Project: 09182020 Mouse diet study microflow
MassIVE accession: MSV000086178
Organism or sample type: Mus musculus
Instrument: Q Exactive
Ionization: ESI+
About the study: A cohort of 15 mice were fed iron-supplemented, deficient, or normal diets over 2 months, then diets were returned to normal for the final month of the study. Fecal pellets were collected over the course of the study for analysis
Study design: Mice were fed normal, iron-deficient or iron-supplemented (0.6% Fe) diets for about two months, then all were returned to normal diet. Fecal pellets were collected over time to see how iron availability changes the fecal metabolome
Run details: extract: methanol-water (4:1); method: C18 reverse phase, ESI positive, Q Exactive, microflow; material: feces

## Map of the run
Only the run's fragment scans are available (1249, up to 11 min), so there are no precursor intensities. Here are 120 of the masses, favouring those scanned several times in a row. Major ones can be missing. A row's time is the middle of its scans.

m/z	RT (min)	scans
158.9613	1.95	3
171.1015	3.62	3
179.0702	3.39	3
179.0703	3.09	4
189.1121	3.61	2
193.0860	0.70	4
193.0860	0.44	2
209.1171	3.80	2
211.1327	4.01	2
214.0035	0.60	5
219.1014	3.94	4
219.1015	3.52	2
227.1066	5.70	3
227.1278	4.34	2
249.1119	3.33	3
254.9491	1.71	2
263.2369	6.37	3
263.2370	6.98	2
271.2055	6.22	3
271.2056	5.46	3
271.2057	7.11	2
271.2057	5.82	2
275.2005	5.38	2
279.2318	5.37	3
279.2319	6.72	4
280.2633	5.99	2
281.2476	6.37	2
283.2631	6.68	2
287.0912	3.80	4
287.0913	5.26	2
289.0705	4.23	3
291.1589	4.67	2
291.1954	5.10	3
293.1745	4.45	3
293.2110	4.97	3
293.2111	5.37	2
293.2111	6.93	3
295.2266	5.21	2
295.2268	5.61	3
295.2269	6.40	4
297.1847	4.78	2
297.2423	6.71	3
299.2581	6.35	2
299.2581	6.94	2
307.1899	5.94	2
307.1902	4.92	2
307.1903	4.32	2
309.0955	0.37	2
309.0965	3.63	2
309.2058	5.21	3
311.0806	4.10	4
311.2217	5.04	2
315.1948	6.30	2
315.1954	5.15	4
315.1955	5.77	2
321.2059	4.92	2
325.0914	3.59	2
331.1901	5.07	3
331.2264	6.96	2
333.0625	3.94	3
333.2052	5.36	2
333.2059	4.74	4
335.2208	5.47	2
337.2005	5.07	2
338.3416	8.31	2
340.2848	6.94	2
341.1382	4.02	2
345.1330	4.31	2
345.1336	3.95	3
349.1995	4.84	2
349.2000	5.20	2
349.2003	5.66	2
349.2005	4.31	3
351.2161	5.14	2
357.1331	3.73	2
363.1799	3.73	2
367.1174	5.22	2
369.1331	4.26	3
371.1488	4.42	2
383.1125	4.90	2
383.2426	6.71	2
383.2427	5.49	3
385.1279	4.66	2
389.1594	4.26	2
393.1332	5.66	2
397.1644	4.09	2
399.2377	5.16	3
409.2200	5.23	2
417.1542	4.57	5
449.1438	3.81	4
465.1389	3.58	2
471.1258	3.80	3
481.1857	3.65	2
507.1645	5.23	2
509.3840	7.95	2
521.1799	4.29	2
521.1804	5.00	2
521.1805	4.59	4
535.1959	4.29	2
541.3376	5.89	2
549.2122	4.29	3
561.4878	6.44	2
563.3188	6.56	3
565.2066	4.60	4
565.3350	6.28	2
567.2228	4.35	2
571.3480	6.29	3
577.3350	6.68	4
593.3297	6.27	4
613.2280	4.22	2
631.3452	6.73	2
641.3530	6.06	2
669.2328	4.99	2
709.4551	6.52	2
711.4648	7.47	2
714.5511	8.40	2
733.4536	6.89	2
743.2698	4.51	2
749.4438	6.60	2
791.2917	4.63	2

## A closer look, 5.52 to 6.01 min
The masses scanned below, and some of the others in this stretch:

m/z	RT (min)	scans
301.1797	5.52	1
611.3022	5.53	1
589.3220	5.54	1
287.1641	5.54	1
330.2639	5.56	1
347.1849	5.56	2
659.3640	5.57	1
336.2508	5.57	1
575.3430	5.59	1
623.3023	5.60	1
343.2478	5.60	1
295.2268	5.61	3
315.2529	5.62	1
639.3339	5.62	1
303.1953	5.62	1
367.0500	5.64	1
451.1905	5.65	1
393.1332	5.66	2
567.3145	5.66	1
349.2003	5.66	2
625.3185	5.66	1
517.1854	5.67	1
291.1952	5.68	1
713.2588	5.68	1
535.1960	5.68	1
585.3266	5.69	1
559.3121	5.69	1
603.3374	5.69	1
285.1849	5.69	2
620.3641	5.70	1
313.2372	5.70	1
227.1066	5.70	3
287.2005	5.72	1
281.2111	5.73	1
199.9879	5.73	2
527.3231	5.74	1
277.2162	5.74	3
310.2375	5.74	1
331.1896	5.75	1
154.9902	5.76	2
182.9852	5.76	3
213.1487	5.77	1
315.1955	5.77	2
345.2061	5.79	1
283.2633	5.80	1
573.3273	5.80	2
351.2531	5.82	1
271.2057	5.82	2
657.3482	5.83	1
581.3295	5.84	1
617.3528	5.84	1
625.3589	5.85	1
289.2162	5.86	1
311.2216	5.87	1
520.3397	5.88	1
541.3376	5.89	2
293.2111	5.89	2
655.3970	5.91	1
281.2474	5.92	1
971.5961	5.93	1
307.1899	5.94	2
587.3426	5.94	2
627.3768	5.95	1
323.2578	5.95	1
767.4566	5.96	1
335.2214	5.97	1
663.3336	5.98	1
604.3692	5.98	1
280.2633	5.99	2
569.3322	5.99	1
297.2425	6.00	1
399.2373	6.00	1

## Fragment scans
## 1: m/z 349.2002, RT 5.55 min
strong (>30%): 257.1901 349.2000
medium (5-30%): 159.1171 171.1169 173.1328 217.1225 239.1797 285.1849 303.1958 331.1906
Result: Likely formula C20H28O5 ([M+H]+, ion C20H29O5+). (p = 0.91).
Ranked candidates for C20H28O5 [M+H]+:
  Gibberellin A14, C=C1CC23CC1CCC2C1(C)CCC(O)C(C)(C(=O)O)C1C3C(=O)O, p=30%
  other, p=70%
Peak assignments:
  m/z 349.2000 C20H29O5+ precursor
  m/z 331.1906 C20H27O4+
  m/z 303.1958 C19H27O3+
  m/z 285.1849 C19H25O2+
  m/z 257.1901 C18H25O+
  m/z 239.1797 C18H23+
  m/z 217.1225 C14H17O2+
  m/z 173.1328 C13H17+
  m/z 171.1169 C13H15+
  m/z 159.1171 C12H15+

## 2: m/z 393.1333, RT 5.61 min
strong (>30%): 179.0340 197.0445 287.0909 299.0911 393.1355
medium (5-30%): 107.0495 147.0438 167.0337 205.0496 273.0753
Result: Likely formula C23H20O6 ([M+H]+, ion C23H21O6+). (p = 1.00).
Ranked candidates for C23H20O6 [M+H]+:
  COc1cc(O)c(Cc2ccccc2O)c(O)c1C(=O)C=Cc1ccc(O)cc1, p=17%
  methylphelligrin A, COc1cc2c(c(O)c1Cc1ccccc1O)C(=O)CC(c1ccc(O)cc1)O2, p=14%
  Methylphelligrin B, COc1cc(O)c2c(c1Cc1ccccc1O)OC(c1ccc(O)cc1)CC2=O, p=11%
  COc1cc(O)c(Cc2ccccc2O)c2c1C(=O)CC(c1ccc(O)cc1)O2 (in silico), p=10%
  other, p=48%
Peak assignments:
  m/z 393.1355 C23H21O6+ precursor
  m/z 299.0911 C17H15O5+
  m/z 205.0496 C11H9O4+
  m/z 197.0445 C9H9O5+
  m/z 179.0340 C9H7O4+
  m/z 167.0337 C8H7O4+
  m/z 147.0438 C9H7O2+
  m/z 107.0495 C7H7O+

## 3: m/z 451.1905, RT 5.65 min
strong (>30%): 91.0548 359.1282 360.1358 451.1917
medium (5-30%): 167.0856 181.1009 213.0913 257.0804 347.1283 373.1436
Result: Mass differences fit C6H6 to 373.1436. Small ions: 91.0548 C7H7+.

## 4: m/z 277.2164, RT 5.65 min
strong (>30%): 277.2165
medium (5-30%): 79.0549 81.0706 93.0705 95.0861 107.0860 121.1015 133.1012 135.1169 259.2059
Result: Ion formula C18H29O2+; adduct and structure open. (p = 1.00).
Peak assignments:
  m/z 277.2165 C18H29O2+ precursor
  m/z 259.2059 C18H27O+
  m/z 135.1169 C10H15+
  m/z 133.1012 C10H13+
  m/z 121.1015 C9H13+
  m/z 107.0860 C8H11+
  m/z 95.0861 C7H11+
  m/z 93.0705 C7H9+
  m/z 81.0706 C6H9+
  m/z 79.0549 C6H7+

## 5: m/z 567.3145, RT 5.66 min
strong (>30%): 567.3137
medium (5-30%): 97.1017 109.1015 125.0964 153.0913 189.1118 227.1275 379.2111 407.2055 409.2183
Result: Small ions: 153.0913 C9H13O2+, 125.0964 C8H13O+, 109.1015 C8H13+, 97.1017 C7H13+.

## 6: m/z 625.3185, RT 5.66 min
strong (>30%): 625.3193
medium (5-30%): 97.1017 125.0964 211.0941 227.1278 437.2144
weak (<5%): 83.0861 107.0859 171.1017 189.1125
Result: Best ion formula, uncertain: C30H50NaO12+.
Peak assignments:
  m/z 625.3193 C30H50NaO12+ precursor
  m/z 437.2144 C21H34NaO8+
  m/z 227.1278 C12H19O4+
  m/z 211.0941 C9H16NaO4+
  m/z 189.1125 C9H17O4+
  m/z 171.1017 C9H15O3+
  m/z 125.0964 C8H13O+
  m/z 107.0859 C8H11+
  m/z 97.1017 C7H13+
  m/z 83.0861 C6H11+

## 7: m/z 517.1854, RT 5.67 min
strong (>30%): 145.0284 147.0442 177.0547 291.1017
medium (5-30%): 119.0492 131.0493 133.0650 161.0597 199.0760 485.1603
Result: Best ion formula, uncertain: C30H29O8+. (p = 0.84).
Peak assignments:
  m/z 485.1603 C29H25O7+
  m/z 291.1017 C19H15O3+
  m/z 199.0760 C13H11O2+
  m/z 177.0547 C10H9O3+
  m/z 161.0597 C10H9O2+
  m/z 147.0442 C9H7O2+
  m/z 145.0284 C9H5O2+
  m/z 133.0650 C9H9O+
  m/z 131.0493 C9H7O+
  m/z 119.0492 C8H7O+

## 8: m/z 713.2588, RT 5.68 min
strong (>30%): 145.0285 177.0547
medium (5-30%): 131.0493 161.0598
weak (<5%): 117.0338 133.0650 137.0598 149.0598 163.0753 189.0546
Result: Likely formula C40H40O12 ([M+H]+, ion C40H41O12+). (p = 0.85).
Ranked candidates:
  COc1cc(C=CC(=O)OCCCc2ccc(OC)c3c2C(COC(=O)C=Cc2ccc(O)c(OC)c2)C(c2ccc(O)c(OC)c2)O3)ccc1O as [M+H]+, p=15%
  Boehmenan, COc1cc(C=CC(=O)OCCCc2cc(OC)c3c(c2)C(COC(=O)C=Cc2ccc(O)c(OC)c2)C(c2ccc(O)c(OC)c2)O3)ccc1O as [M+H]+, p=13%
  Erythro-carolignan E, COc1cc(C=CC(=O)OCCCc2ccc(OC(COC(=O)C=Cc3ccc(O)c(OC)c3)C(O)c3ccc(O)c(OC)c3)c(OC)c2)ccc1O as [M+H-H2O]+, p=4%
  other, p=68%
Peak assignments:
  m/z 177.0547 C10H9O3+
  m/z 163.0753 C10H11O2+
  m/z 161.0598 C10H9O2+
  m/z 145.0285 C9H5O2+
  m/z 131.0493 C9H7O+
  m/z 117.0338 C8H5O+

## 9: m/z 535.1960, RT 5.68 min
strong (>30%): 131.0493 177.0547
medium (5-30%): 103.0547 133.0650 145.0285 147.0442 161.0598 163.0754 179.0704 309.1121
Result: Best ion formula, uncertain: C30H31O9+. (p = 0.82).
Peak assignments:
  m/z 309.1121 C19H17O4+
  m/z 179.0704 C10H11O3+
  m/z 177.0547 C10H9O3+
  m/z 163.0754 C10H11O2+
  m/z 161.0598 C10H9O2+
  m/z 147.0442 C9H7O2+
  m/z 145.0285 C9H5O2+
  m/z 133.0650 C9H9O+
  m/z 131.0493 C9H7O+
  m/z 103.0547 C8H7+

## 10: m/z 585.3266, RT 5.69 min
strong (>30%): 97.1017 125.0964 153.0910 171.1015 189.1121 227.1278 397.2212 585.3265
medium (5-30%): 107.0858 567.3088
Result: Best ion formula, uncertain: C30H49O11+.
Peak assignments:
  m/z 585.3265 C30H49O11+ precursor
  m/z 227.1278 C12H19O4+
  m/z 189.1121 C9H17O4+
  m/z 171.1015 C9H15O3+
  m/z 153.0910 C9H13O2+
  m/z 125.0964 C8H13O+
  m/z 107.0858 C8H11+
  m/z 97.1017 C7H13+

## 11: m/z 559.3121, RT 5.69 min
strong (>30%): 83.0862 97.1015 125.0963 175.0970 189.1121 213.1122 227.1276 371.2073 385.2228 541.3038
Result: Mass differences fit H2O to 541.3038. Small ions: 125.0963 C8H13O+, 97.1015 C7H13+.

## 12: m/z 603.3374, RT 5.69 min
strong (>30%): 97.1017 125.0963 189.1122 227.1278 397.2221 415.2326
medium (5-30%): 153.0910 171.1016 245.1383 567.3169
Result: Best ion formula, uncertain: C30H51O12+.
Peak assignments:
  m/z 567.3169 C30H47O10+
  m/z 415.2326 C21H35O8+
  m/z 397.2221 C21H33O7+
  m/z 245.1383 C12H21O5+
  m/z 227.1278 C12H19O4+
  m/z 189.1122 C9H17O4+
  m/z 171.1016 C9H15O3+
  m/z 153.0910 C9H13O2+
  m/z 125.0963 C8H13O+
  m/z 97.1017 C7H13+

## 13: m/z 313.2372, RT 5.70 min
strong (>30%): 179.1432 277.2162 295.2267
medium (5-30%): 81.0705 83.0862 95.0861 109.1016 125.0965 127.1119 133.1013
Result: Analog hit: FA 18:2;O | [M+H]+ | delta +15.9949 | +O. Formula C18H32O4, [M+H]+. The formula is firmer than the structure.
Peak assignments:
  m/z 295.2267 C18H31O3+
  m/z 277.2162 C18H29O2+
  m/z 179.1432 C12H19O+
  m/z 133.1013 C10H13+
  m/z 127.1119 C8H15O+
  m/z 125.0965 C8H13O+
  m/z 109.1016 C8H13+
  m/z 95.0861 C7H11+
  m/z 83.0862 C6H11+
  m/z 81.0705 C6H9+

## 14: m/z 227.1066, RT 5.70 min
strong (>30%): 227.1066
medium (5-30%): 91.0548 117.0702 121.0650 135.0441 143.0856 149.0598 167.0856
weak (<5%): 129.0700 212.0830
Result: Tentatively Pinosylvin methyl ether, COc1cc(O)cc(C=Cc2ccccc2)c1 (C15H14O2, [M+H]+). (p = 0.65).
Ranked candidates for C15H14O2 [M+H]+:
  Pinosylvin methyl ether, COc1cc(O)cc(C=Cc2ccccc2)c1, p=65%
  C=C1C(OC)=CC(=O)C1C=Cc1ccccc1, p=4%
  5-methoxy-2-[(E)-2-phenylethenyl]phenol, COc1ccc(C=Cc2ccccc2)c(O)c1, p=3%
  other, p=28%
Peak assignments:
  m/z 227.1066 C15H15O2+ precursor
  m/z 212.0830 C14H12O2+•
  m/z 167.0856 C13H11+
  m/z 149.0598 C9H9O2+
  m/z 143.0856 C11H11+
  m/z 135.0441 C8H7O2+
  m/z 129.0700 C10H9+
  m/z 121.0650 C8H9O+
  m/z 117.0702 C9H9+
  m/z 91.0548 C7H7+

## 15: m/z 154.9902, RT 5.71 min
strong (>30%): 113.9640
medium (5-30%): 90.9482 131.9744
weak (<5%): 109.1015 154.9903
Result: Likely inorganic or metal-containing ion. (p = 0.80)

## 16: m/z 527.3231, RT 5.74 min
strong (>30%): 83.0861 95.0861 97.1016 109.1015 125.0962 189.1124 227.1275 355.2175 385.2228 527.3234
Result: Small ions: 125.0962 C8H13O+, 109.1015 C8H13+, 97.1016 C7H13+, 95.0861 C7H11+, 83.0861 C6H11+.

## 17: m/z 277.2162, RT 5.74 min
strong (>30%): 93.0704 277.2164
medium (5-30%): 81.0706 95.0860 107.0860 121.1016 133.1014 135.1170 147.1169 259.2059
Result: Ion formula C18H29O2+; adduct and structure open. (p = 1.00).
Peak assignments:
  m/z 277.2164 C18H29O2+ precursor
  m/z 259.2059 C18H27O+
  m/z 147.1169 C11H15+
  m/z 135.1170 C10H15+
  m/z 133.1014 C10H13+
  m/z 121.1016 C9H13+
  m/z 107.0860 C8H11+
  m/z 95.0860 C7H11+
  m/z 93.0704 C7H9+
  m/z 81.0706 C6H9+

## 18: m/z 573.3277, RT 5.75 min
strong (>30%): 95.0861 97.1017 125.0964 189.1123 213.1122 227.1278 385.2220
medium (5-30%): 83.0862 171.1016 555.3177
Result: Mass differences fit H2O to 555.3177. Candidate ion formulas, none certain: C29H49O11+, score 0.84; C30H45N4O7+, score 0.14. Under C29H49O11+: peaks explained: 555.3177 C29H47O10+, 385.2220 C20H33O7+, 227.1278 C12H19O4+, 213.1122 C11H17O4+, 189.1123 C9H17O4+, 171.1016 C9H15O3+, 125.0964 C8H13O+, 97.1017 C7H13+, 95.0861 C7H11+, 83.0862 C6H11+.

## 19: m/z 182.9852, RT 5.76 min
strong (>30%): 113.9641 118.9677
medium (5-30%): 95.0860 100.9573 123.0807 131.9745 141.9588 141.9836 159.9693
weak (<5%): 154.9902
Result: Likely inorganic or metal-containing ion. (p = 0.80)

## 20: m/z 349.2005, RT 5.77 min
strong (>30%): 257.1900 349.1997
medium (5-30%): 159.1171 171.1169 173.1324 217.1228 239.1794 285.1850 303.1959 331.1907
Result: Likely formula C20H28O5 ([M+H]+, ion C20H29O5+). (p = 0.92).
Ranked candidates for C20H28O5 [M+H]+:
  Gibberellin A14, C=C1CC23CC1CCC2C1(C)CCC(O)C(C)(C(=O)O)C1C3C(=O)O, p=30%
  other, p=70%
Peak assignments:
  m/z 349.1997 C20H29O5+ precursor
  m/z 331.1907 C20H27O4+
  m/z 303.1959 C19H27O3+
  m/z 285.1850 C19H25O2+
  m/z 257.1900 C18H25O+
  m/z 239.1794 C18H23+
  m/z 217.1228 C14H17O2+
  m/z 173.1324 C13H17+
  m/z 171.1169 C13H15+
  m/z 159.1171 C12H15+

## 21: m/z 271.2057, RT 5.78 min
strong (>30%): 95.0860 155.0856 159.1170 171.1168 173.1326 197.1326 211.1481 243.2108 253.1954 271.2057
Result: Ion formula C19H27O+; adduct and structure open. (p = 1.00).
Peak assignments:
  m/z 271.2057 C19H27O+ precursor
  m/z 253.1954 C19H25+
  m/z 243.2108 C18H27+
  m/z 211.1481 C16H19+
  m/z 197.1326 C15H17+
  m/z 173.1326 C13H17+
  m/z 171.1168 C13H15+
  m/z 159.1170 C12H15+
  m/z 155.0856 C12H11+
  m/z 95.0860 C7H11+

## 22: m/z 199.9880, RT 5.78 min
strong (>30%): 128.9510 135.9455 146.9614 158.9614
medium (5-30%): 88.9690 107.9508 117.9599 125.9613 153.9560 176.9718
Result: Likely inorganic or metal-containing ion. (p = 0.80)

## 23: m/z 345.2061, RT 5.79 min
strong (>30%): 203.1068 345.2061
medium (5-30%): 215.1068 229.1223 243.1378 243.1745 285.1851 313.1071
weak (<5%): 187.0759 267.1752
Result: Likely formula C21H28O4 ([M+H]+, ion C21H29O4+). (p = 0.96).
Ranked candidates for C21H28O4 [M+H]+:
  COC(=O)C1(C)CCCC2(C)c3cc(O)c(C(C)C)cc3C(=O)CC12, p=13%
  COC(=O)C1(C)CCCC2(C)c3cc(OC)c(C(C)=O)cc3CCC12, p=10%
  COC(=O)C1(C)CCCC2(C)c3ccc(C(C)C)cc3OC(=O)CC12, p=5%
  other, p=72%
Peak assignments:
  m/z 345.2061 C21H29O4+ precursor
  m/z 285.1851 C19H25O2+
  m/z 267.1752 C19H23O+
  m/z 243.1745 C17H23O+
  m/z 243.1378 C16H19O2+
  m/z 229.1223 C15H17O2+
  m/z 215.1068 C14H15O2+
  m/z 203.1068 C13H15O2+
  m/z 187.0759 C12H11O2+

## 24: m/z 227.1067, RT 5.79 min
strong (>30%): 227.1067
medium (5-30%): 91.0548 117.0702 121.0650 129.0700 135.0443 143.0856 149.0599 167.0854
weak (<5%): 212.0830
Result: Ion formula C15H15O2+; adduct and structure open. (p = 1.00).
Peak assignments:
  m/z 227.1067 C15H15O2+ precursor
  m/z 212.0830 C14H12O2+•
  m/z 167.0854 C13H11+
  m/z 149.0599 C9H9O2+
  m/z 143.0856 C11H11+
  m/z 135.0443 C8H7O2+
  m/z 129.0700 C10H9+
  m/z 121.0650 C8H9O+
  m/z 117.0702 C9H9+
  m/z 91.0548 C7H7+

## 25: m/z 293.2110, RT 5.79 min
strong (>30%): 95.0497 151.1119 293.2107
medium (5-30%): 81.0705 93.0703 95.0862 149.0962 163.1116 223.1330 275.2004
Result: Ion formula C18H29O3+; adduct and structure open. (p = 1.00).
Peak assignments:
  m/z 293.2107 C18H29O3+ precursor
  m/z 275.2004 C18H27O2+
  m/z 223.1330 C13H19O3+
  m/z 163.1116 C11H15O+
  m/z 151.1119 C10H15O+
  m/z 149.0962 C10H13O+
  m/z 95.0862 C7H11+
  m/z 95.0497 C6H7O+
  m/z 93.0703 C7H9+
  m/z 81.0705 C6H9+

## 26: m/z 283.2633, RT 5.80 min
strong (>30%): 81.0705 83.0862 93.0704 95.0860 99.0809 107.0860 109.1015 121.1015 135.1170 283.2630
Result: Likely formula C18H34O2 ([M+H]+, ion C18H35O2+). (p = 0.84). Likely class: Fatty Acyls.
Peak assignments:
  m/z 283.2630 C18H35O2+ precursor
  m/z 135.1170 C10H15+
  m/z 121.1015 C9H13+
  m/z 109.1015 C8H13+
  m/z 107.0860 C8H11+
  m/z 99.0809 C6H11O+
  m/z 95.0860 C7H11+
  m/z 93.0704 C7H9+
  m/z 83.0862 C6H11+
  m/z 81.0705 C6H9+

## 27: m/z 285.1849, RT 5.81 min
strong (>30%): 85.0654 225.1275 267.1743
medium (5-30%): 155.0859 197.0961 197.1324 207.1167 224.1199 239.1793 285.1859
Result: Ion formula C19H25O2+; adduct and structure open. (p = 1.00).
Peak assignments:
  m/z 285.1859 C19H25O2+ precursor
  m/z 267.1743 C19H23O+
  m/z 239.1793 C18H23+
  m/z 225.1275 C16H17O+
  m/z 224.1199 C16H16O+•
  m/z 207.1167 C16H15+
  m/z 197.1324 C15H17+
  m/z 197.0961 C14H13O+
  m/z 155.0859 C12H11+
  m/z 85.0654 C5H9O+

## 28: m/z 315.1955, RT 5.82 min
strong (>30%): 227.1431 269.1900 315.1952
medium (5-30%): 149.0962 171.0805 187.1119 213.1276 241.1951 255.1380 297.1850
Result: Likely formula C20H26O3 ([M+H]+, ion C20H27O3+). (p = 0.93). Likely class: Prenol lipids.
Peak assignments:
  m/z 315.1952 C20H27O3+ precursor
  m/z 297.1850 C20H25O2+
  m/z 269.1900 C19H25O+
  m/z 255.1380 C17H19O2+
  m/z 241.1951 C18H25+
  m/z 227.1431 C16H19O+
  m/z 213.1276 C15H17O+
  m/z 187.1119 C13H15O+
  m/z 171.0805 C12H11O+
  m/z 149.0962 C10H13O+

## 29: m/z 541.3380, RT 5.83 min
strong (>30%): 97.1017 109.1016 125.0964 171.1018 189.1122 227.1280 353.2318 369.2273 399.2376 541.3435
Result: Candidate ion formulas, none certain: C29H49O9+, score 0.73; C30H45N4O5+, score 0.15. Under C29H49O9+: peaks explained: 399.2376 C21H35O7+, 369.2273 C20H33O6+, 227.1280 C12H19O4+, 189.1122 C9H17O4+, 171.1018 C9H15O3+, 125.0964 C8H13O+, 109.1016 C8H13+, 97.1017 C7H13+.

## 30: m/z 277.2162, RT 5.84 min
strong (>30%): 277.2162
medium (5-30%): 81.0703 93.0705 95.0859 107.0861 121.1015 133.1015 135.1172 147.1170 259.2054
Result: Ion formula C18H29O2+; adduct and structure open. (p = 1.00).
Peak assignments:
  m/z 277.2162 C18H29O2+ precursor
  m/z 259.2054 C18H27O+
  m/z 147.1170 C11H15+
  m/z 135.1172 C10H15+
  m/z 133.1015 C10H13+
  m/z 121.1015 C9H13+
  m/z 107.0861 C8H11+
  m/z 95.0859 C7H11+
  m/z 93.0705 C7H9+
  m/z 81.0703 C6H9+

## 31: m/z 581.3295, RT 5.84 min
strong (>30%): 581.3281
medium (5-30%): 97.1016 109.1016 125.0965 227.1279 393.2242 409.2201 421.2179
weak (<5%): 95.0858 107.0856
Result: Small ions: 125.0965 C8H13O+, 109.1016 C8H13+, 107.0856 C8H11+, 97.1016 C7H13+, 95.0858 C7H11+.

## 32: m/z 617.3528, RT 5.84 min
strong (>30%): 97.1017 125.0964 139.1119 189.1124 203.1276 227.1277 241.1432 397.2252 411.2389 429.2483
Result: Best ion formula, uncertain: C31H53O12+.
Peak assignments:
  m/z 429.2483 C22H37O8+
  m/z 411.2389 C22H35O7+
  m/z 241.1432 C13H21O4+
  m/z 227.1277 C12H19O4+
  m/z 203.1276 C10H19O4+
  m/z 189.1124 C9H17O4+
  m/z 139.1119 C9H15O+
  m/z 125.0964 C8H13O+
  m/z 97.1017 C7H13+

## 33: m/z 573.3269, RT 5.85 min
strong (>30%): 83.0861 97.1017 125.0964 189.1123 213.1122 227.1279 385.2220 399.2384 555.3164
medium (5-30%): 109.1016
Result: Precursor ion composition C29H49O11+; no structure assigned.
Peak assignments:
  m/z 555.3164 C29H47O10+
  m/z 399.2384 C21H35O7+
  m/z 385.2220 C20H33O7+
  m/z 227.1279 C12H19O4+
  m/z 213.1122 C11H17O4+
  m/z 189.1123 C9H17O4+
  m/z 125.0964 C8H13O+
  m/z 109.1016 C8H13+
  m/z 97.1017 C7H13+
  m/z 83.0861 C6H11+

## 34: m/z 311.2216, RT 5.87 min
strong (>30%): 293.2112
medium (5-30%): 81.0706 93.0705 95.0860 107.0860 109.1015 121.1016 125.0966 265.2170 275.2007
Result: Ion formula C18H31O4+; adduct and structure open. (p = 1.00).
Peak assignments:
  m/z 293.2112 C18H29O3+
  m/z 275.2007 C18H27O2+
  m/z 265.2170 C17H29O2+
  m/z 125.0966 C8H13O+
  m/z 121.1016 C9H13+
  m/z 109.1015 C8H13+
  m/z 107.0860 C8H11+
  m/z 95.0860 C7H11+
  m/z 93.0705 C7H9+
  m/z 81.0706 C6H9+

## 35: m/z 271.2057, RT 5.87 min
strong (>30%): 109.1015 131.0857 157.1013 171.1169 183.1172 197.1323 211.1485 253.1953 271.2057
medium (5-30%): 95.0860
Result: Ion formula C19H27O+; adduct and structure open. (p = 1.00). Likely class: Prenol lipids.
Peak assignments:
  m/z 271.2057 C19H27O+ precursor
  m/z 253.1953 C19H25+
  m/z 211.1485 C16H19+
  m/z 197.1323 C15H17+
  m/z 183.1172 C14H15+
  m/z 171.1169 C13H15+
  m/z 157.1013 C12H13+
  m/z 131.0857 C10H11+
  m/z 109.1015 C8H13+
  m/z 95.0860 C7H11+

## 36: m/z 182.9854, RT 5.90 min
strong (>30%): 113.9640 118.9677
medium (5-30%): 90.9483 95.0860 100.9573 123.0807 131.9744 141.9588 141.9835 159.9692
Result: Likely inorganic or metal-containing ion. (p = 0.80)

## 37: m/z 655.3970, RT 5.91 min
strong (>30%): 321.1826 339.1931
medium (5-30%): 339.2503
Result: Best ion formula, uncertain: C40H56NaO6+. (p = 0.75).
Peak assignments:
  m/z 339.2503 C18H36NaO4+
  m/z 339.1931 C20H28NaO3+
  m/z 321.1826 C20H26NaO2+

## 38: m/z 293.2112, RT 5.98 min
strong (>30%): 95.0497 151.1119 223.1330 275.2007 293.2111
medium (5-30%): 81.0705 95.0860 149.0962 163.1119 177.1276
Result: Ion formula C18H29O3+; adduct and structure open. (p = 1.00).
Peak assignments:
  m/z 293.2111 C18H29O3+ precursor
  m/z 275.2007 C18H27O2+
  m/z 223.1330 C13H19O3+
  m/z 177.1276 C12H17O+
  m/z 163.1119 C11H15O+
  m/z 151.1119 C10H15O+
  m/z 149.0962 C10H13O+
  m/z 95.0860 C7H11+
  m/z 95.0497 C6H7O+
  m/z 81.0705 C6H9+

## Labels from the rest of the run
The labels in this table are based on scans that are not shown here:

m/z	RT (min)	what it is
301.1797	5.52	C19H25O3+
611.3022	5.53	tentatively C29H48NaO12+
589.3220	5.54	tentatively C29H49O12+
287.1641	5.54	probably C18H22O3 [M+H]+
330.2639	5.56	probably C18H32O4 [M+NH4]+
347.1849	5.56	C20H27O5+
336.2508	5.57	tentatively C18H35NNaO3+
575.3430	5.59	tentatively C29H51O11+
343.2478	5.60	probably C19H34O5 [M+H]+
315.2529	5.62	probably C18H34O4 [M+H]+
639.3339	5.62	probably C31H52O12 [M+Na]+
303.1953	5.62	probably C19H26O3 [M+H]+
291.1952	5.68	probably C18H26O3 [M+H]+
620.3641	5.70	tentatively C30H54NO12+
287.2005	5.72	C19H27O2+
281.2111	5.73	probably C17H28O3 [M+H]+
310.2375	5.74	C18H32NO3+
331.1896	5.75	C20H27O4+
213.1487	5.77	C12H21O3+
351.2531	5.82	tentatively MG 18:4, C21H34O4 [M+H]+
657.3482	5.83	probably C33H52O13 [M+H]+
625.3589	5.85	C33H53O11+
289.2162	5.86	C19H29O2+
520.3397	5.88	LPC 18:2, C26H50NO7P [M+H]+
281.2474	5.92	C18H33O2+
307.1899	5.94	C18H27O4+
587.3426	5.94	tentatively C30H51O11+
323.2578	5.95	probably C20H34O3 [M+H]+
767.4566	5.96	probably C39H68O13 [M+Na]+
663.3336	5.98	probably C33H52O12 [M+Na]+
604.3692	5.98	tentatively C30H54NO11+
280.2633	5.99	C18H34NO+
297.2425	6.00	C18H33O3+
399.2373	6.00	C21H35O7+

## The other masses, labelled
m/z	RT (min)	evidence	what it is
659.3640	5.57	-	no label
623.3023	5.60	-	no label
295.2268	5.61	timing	probably [M+H-H2O]+ of the molecule that gives 330.2639 (C18H32O4)
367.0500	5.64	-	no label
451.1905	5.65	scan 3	no label
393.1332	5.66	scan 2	probably C23H20O6 [M+H]+
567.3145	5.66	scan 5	no label
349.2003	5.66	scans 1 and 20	probably C20H28O5 [M+H]+
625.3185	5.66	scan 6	tentatively C30H50NaO12+
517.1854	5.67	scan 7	tentatively C30H29O8+
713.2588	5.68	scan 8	probably C40H40O12 [M+H]+
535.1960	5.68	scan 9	tentatively C30H31O9+
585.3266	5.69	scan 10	tentatively C30H49O11+
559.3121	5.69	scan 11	no label
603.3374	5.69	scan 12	tentatively C30H51O12+
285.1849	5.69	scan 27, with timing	probably [M+H-H2O]+ of the molecule that gives 303.1953 (C19H26O3)
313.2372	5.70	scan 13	probably C18H32O4 [M+H]+
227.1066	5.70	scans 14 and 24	tentatively Pinosylvin methyl ether, C15H14O2 [M+H]+
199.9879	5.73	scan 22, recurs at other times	probably an inorganic or metal-containing ion (perhaps background, or a peak's tail)
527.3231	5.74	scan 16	no label
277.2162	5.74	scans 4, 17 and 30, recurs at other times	C18H29O2+ (perhaps background, or a peak's tail)
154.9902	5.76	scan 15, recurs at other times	probably an inorganic or metal-containing ion (perhaps background, or a peak's tail)
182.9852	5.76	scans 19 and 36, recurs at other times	probably an inorganic or metal-containing ion (perhaps background, or a peak's tail)
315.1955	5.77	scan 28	probably C20H26O3 [M+H]+
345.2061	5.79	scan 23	probably C21H28O4 [M+H]+
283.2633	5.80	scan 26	probably C18H34O2 [M+H]+
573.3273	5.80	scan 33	C29H49O11+
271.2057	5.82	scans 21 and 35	C19H27O+
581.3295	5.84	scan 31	no label
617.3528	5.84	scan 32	tentatively C31H53O12+
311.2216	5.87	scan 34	C18H31O4+
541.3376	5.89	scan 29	no label
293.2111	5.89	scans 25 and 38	C18H29O3+
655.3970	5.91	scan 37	tentatively C40H56NaO6+
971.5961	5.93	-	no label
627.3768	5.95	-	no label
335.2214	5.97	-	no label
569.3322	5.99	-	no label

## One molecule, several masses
- At 5.56 min, 2 masses probably come from one molecule, C18H32O4: 330.2639 [M+NH4]+ and 295.2268 [M+H-H2O]+.
- At 5.62 min, 2 masses probably come from one molecule, C19H26O3: 303.1953 [M+H]+ and 285.1849 [M+H-H2O]+.